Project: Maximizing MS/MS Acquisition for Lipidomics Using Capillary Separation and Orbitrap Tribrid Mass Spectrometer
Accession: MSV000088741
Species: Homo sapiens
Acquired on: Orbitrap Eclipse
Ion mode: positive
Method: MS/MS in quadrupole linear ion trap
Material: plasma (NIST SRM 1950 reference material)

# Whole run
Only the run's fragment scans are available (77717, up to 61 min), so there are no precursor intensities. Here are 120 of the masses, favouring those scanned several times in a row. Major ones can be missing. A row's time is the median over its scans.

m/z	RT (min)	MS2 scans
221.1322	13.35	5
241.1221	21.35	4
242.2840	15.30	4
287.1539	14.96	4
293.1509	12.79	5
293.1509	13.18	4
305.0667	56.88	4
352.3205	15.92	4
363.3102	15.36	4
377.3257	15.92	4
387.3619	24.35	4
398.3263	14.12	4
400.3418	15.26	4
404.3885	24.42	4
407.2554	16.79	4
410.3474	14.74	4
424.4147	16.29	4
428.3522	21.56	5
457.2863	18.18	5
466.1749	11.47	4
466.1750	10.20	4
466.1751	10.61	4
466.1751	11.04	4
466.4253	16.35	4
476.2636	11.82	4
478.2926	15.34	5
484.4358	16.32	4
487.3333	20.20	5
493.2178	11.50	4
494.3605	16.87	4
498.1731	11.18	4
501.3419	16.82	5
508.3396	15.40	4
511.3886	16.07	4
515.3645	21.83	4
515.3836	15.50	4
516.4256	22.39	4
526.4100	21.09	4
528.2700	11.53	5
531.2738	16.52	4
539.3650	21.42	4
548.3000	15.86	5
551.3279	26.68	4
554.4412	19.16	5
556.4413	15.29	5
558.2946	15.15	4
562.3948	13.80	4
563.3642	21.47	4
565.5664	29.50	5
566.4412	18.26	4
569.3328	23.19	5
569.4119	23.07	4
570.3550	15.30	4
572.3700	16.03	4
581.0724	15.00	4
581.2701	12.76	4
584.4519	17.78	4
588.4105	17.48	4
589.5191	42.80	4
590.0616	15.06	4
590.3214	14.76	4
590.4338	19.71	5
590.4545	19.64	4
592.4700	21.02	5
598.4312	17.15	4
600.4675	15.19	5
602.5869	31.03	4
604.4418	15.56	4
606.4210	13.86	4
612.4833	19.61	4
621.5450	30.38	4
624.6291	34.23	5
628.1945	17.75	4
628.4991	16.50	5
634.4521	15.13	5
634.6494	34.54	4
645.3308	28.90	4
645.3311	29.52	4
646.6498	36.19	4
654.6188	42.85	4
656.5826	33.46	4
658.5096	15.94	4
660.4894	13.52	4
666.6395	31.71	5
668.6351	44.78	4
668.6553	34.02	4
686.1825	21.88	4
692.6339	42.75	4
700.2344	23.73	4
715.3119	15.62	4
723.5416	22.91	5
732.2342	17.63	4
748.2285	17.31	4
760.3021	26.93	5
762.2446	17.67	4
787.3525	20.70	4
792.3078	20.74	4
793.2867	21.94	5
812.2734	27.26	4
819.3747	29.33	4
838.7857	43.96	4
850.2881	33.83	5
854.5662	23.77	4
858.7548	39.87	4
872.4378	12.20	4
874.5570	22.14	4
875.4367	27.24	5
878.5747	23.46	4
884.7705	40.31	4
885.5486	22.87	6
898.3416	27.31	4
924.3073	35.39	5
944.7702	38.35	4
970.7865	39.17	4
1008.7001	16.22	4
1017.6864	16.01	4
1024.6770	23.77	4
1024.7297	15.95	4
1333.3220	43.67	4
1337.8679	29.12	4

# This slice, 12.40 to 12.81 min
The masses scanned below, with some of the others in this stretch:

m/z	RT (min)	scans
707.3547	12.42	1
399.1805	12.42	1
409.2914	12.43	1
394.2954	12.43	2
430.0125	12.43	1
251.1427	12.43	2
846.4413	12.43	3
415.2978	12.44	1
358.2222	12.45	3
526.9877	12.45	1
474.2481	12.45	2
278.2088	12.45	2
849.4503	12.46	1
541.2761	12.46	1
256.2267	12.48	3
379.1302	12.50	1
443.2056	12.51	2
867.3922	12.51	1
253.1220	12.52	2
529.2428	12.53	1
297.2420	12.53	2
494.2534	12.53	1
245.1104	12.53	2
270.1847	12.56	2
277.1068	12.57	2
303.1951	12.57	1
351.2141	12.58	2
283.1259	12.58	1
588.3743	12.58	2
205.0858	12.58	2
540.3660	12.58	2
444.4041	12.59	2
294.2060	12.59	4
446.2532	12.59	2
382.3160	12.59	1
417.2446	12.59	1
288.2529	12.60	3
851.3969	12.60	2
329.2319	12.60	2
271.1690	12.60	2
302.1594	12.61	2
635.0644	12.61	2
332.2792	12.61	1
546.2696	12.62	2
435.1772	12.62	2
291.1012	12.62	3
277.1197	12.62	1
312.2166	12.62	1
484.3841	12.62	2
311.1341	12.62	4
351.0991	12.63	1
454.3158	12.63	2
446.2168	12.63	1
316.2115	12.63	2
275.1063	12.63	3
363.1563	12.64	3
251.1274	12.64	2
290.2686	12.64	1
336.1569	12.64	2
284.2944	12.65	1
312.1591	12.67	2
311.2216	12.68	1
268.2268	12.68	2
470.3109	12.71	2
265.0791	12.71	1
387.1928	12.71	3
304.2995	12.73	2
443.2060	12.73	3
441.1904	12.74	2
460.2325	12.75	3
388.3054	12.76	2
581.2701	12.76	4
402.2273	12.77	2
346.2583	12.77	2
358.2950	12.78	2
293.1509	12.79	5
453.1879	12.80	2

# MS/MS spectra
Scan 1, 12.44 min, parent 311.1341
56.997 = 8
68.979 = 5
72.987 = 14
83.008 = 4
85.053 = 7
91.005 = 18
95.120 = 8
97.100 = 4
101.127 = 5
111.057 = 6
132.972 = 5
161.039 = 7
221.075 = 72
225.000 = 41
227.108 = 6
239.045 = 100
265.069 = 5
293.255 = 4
Likely siloxane background ion. A better scan would help confirm this. (p = 0.93)

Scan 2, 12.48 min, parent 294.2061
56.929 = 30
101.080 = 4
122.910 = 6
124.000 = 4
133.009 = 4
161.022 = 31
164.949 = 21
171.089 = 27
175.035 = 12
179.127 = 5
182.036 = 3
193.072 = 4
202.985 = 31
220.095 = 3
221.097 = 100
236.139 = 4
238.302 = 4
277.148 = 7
The ion is C17H28NO3+. A better scan would help confirm this. Some main peaks are unassigned, so the spectrum may be mixed.

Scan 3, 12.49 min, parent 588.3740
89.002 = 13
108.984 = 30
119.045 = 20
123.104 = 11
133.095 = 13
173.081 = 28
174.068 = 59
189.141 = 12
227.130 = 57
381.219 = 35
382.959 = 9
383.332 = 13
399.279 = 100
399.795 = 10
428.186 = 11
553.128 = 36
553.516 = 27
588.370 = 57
Formula: undetermined. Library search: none.

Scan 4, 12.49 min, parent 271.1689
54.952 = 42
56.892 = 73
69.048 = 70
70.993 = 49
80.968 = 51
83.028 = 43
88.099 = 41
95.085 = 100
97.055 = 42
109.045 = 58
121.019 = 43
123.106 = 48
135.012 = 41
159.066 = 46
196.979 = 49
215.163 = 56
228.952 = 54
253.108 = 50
Formula: undetermined. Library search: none.

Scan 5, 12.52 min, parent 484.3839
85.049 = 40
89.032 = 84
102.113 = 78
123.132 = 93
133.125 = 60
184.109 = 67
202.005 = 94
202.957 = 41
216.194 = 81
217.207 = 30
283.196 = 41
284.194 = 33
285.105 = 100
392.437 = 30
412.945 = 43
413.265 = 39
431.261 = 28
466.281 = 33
Formula: undetermined. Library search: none.

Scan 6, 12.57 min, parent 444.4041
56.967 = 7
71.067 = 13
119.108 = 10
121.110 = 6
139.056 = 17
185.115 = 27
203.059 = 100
The ion is C26H54NO4+. A better scan would help confirm this.

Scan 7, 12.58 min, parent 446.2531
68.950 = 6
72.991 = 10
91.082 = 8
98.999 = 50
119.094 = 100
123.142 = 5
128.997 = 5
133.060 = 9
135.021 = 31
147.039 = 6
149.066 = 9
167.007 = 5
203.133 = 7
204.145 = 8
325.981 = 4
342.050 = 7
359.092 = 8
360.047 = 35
The ion is C25H36NO6+. A better scan would help confirm this.

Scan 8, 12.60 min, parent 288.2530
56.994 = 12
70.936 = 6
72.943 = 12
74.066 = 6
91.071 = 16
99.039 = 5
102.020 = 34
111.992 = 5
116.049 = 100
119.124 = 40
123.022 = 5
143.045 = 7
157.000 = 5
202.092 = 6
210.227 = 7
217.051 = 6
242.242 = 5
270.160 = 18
Ion formula probably C16H34NO3+.

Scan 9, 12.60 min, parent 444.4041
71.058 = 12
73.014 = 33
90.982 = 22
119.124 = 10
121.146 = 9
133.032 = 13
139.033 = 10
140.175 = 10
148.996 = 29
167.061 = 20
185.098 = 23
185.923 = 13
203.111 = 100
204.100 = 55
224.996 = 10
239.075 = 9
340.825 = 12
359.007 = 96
Ion formula probably C26H54NO4+. A better scan would help confirm this. Some main peaks are unassigned, so the spectrum may be mixed.

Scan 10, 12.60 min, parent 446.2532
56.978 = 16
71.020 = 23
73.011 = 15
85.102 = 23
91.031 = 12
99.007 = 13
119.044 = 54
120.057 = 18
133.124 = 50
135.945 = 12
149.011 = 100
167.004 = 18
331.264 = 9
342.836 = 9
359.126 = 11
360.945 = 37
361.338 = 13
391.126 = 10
The ion is C25H36NO6+. A better scan would help confirm this. Some main peaks are unassigned, so the spectrum may be mixed.

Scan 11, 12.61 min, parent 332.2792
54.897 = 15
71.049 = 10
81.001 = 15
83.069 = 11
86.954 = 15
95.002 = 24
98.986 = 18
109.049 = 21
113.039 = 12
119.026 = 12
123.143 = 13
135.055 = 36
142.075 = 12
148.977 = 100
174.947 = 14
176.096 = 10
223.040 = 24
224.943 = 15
Ion formula probably C18H38NO4+. Some main peaks are unassigned, so the spectrum may be mixed.

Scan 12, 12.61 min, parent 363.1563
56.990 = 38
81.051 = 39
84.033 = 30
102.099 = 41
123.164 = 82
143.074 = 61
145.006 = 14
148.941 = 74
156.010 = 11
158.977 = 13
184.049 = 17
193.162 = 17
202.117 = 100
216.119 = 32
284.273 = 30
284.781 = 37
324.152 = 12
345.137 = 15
Ion formula probably C21H24NaO4+. Another ion of the same compound would help confirm this. Some main peaks are unassigned, so the spectrum may be mixed.

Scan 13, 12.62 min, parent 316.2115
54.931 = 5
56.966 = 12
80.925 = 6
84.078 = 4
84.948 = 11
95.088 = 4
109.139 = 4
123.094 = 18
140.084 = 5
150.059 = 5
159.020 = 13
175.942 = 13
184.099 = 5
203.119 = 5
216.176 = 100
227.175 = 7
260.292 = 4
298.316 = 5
Ion formula probably C16H30NO5+. A better scan would help confirm this.

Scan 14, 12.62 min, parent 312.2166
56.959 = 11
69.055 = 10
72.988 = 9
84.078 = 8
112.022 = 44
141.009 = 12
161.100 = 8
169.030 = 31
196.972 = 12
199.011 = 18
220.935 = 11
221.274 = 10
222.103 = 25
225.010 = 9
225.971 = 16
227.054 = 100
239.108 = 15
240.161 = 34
Ion formula probably C17H30NO4+. A better scan would help confirm this. Some main peaks are unassigned, so the spectrum may be mixed.

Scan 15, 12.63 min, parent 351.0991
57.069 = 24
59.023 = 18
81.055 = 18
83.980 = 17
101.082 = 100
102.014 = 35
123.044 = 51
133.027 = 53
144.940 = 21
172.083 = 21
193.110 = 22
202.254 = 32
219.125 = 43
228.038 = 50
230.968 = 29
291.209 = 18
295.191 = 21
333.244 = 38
Formula: undetermined. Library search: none.

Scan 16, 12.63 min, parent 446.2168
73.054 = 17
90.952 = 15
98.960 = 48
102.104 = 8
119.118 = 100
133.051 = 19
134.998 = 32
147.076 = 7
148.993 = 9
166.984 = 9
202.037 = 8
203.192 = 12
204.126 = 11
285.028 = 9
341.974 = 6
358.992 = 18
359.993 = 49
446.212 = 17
Formula: undetermined. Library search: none.

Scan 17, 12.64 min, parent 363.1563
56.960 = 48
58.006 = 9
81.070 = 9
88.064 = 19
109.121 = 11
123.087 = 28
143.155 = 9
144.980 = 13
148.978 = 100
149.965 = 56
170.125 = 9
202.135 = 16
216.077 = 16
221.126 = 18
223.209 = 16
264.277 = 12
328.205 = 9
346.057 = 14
Ion formula probably C21H24NaO4+. Another ion of the same compound would help confirm this. Some main peaks are unassigned, so the spectrum may be mixed.

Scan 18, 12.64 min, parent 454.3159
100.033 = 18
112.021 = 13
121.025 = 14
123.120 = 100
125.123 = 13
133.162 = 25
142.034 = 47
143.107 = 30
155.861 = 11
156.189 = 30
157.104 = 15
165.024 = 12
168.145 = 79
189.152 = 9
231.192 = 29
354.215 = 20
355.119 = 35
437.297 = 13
Ion formula probably C25H44NO6+. Some main peaks are unassigned, so the spectrum may be mixed.

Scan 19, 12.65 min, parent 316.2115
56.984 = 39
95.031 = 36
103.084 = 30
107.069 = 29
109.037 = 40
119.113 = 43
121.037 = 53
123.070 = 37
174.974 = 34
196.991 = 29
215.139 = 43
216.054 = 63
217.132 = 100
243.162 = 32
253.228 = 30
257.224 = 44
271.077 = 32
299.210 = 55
Ion formula probably C16H30NO5+. A better scan would help confirm this. Some main peaks are unassigned, so the spectrum may be mixed.

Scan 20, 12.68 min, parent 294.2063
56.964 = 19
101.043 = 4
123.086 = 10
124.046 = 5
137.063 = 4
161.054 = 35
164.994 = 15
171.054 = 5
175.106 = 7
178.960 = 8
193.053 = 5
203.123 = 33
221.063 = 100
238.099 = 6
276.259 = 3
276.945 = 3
Ion formula probably C17H28NO3+. Some main peaks are unassigned, so the spectrum may be mixed.

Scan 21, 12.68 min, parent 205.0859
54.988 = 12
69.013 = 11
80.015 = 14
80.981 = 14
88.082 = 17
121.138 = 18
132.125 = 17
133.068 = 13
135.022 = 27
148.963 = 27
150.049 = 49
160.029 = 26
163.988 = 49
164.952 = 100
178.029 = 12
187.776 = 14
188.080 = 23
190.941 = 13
Formula: undetermined. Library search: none.

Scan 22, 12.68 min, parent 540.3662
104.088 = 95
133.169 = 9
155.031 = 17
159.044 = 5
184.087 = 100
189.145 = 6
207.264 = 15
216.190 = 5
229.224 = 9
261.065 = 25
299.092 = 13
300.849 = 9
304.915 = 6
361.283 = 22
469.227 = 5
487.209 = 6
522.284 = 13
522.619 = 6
Ion formula probably C26H55NO8P+. A better scan would help confirm this.

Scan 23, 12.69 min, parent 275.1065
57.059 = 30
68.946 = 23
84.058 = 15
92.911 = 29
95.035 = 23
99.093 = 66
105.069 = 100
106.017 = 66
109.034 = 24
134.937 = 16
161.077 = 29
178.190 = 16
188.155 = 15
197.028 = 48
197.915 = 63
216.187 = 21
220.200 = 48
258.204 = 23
Ion formula probably C19H15O2+. A better scan would help confirm this. Some main peaks are unassigned, so the spectrum may be mixed.

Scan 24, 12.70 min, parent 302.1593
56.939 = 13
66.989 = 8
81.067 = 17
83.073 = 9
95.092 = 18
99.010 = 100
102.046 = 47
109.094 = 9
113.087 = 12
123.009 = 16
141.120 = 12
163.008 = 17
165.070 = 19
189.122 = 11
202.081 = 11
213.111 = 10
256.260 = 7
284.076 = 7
Ion formula probably C14H24NO6+. A better scan would help confirm this. Some main peaks are unassigned, so the spectrum may be mixed.

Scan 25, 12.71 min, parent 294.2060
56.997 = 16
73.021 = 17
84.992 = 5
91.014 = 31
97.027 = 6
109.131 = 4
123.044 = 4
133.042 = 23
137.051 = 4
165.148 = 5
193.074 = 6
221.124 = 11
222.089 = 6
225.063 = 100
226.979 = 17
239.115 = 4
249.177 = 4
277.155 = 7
Ion formula probably C17H28NO3+. A better scan would help confirm this. Some main peaks are unassigned, so the spectrum may be mixed.

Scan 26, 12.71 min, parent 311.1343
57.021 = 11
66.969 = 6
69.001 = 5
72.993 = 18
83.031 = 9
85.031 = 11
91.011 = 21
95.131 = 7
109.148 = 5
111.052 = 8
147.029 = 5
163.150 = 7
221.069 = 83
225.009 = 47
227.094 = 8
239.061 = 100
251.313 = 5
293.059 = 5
Likely siloxane background ion. A better scan would help confirm this. (p = 0.93)

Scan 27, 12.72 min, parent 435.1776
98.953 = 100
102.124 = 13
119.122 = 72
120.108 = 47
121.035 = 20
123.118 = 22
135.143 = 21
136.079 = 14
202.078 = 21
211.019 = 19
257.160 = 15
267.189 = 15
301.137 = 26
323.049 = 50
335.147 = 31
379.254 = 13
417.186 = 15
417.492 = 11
Ion formula probably C24H28NaO6+. Another ion of the same compound would help confirm this.

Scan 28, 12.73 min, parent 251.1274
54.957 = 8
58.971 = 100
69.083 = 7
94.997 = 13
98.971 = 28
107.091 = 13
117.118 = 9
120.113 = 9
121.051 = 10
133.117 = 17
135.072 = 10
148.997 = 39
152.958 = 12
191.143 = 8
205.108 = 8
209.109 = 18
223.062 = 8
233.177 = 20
Ion formula probably C14H19O4+. A better scan would help confirm this. Some main peaks are unassigned, so the spectrum may be mixed.

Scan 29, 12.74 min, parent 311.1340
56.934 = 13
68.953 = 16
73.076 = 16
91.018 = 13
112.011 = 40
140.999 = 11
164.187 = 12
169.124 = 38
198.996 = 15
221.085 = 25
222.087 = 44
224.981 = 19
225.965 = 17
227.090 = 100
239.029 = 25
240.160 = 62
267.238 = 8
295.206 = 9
Likely siloxane background ion. A better scan would help confirm this. (p = 0.93)

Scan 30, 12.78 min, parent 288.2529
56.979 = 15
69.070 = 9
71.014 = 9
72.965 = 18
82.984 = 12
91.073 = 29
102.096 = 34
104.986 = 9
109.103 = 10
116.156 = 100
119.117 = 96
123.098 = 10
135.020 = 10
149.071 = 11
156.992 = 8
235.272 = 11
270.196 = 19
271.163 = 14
Ion formula probably C16H34NO3+. A better scan would help confirm this. Some main peaks are unassigned, so the spectrum may be mixed.

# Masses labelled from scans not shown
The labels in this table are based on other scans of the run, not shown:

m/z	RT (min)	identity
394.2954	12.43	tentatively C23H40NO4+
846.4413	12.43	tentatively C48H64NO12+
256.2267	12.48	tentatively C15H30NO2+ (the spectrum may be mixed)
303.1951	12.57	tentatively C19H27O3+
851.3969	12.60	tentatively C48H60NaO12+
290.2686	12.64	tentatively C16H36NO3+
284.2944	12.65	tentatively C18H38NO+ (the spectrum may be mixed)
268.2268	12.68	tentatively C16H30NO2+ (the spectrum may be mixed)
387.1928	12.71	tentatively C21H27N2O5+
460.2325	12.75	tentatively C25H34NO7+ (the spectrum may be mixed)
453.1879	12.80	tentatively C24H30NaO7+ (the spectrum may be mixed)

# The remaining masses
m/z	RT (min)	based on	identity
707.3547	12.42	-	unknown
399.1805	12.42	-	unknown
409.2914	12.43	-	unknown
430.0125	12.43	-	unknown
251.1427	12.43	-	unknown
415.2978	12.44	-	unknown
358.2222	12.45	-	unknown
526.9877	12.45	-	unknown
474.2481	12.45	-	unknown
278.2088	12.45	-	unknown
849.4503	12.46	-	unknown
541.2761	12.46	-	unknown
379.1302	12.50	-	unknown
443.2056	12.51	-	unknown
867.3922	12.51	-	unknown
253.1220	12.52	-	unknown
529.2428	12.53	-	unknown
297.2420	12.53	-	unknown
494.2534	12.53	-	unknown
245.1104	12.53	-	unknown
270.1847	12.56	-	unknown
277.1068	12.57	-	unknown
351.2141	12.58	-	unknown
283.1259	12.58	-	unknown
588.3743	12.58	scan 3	unknown
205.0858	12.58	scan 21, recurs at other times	unknown (perhaps background, or a peak's tail)
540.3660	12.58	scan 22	tentatively C26H55NO8P+
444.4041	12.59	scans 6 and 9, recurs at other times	probably C26H54NO4+ (perhaps background, or a peak's tail)
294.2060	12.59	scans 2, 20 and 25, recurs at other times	probably C17H28NO3+ (the spectrum may be mixed) (perhaps background, or a peak's tail)
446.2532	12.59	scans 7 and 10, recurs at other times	probably C25H36NO6+ (perhaps background, or a peak's tail)
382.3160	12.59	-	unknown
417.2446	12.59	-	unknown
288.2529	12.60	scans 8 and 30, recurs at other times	tentatively C16H34NO3+ (perhaps background, or a peak's tail)
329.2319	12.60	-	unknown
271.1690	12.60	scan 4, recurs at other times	unknown (perhaps background, or a peak's tail)
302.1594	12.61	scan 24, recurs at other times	tentatively C14H24NO6+ (the spectrum may be mixed) (perhaps background, or a peak's tail)
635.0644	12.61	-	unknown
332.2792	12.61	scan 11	tentatively C18H38NO4+ (the spectrum may be mixed)
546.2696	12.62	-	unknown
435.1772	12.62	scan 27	tentatively C24H28NaO6+
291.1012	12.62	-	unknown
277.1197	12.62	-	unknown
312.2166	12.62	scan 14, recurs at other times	tentatively C17H30NO4+ (the spectrum may be mixed) (perhaps background, or a peak's tail)
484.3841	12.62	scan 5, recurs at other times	unknown (perhaps background, or a peak's tail)
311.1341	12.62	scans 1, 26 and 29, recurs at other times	probably a siloxane background ion (perhaps background, or a peak's tail)
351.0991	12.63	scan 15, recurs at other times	unknown (perhaps background, or a peak's tail)
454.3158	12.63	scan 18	tentatively C25H44NO6+ (the spectrum may be mixed)
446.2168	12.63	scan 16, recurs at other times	unknown (perhaps background, or a peak's tail)
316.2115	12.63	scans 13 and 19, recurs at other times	tentatively C16H30NO5+ (perhaps background, or a peak's tail)
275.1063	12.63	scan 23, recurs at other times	tentatively C19H15O2+ (the spectrum may be mixed) (perhaps background, or a peak's tail)
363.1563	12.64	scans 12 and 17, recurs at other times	tentatively C21H24NaO4+ (the spectrum may be mixed) (perhaps background, or a peak's tail)
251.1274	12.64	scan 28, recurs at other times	tentatively C14H19O4+ (the spectrum may be mixed) (perhaps background, or a peak's tail)
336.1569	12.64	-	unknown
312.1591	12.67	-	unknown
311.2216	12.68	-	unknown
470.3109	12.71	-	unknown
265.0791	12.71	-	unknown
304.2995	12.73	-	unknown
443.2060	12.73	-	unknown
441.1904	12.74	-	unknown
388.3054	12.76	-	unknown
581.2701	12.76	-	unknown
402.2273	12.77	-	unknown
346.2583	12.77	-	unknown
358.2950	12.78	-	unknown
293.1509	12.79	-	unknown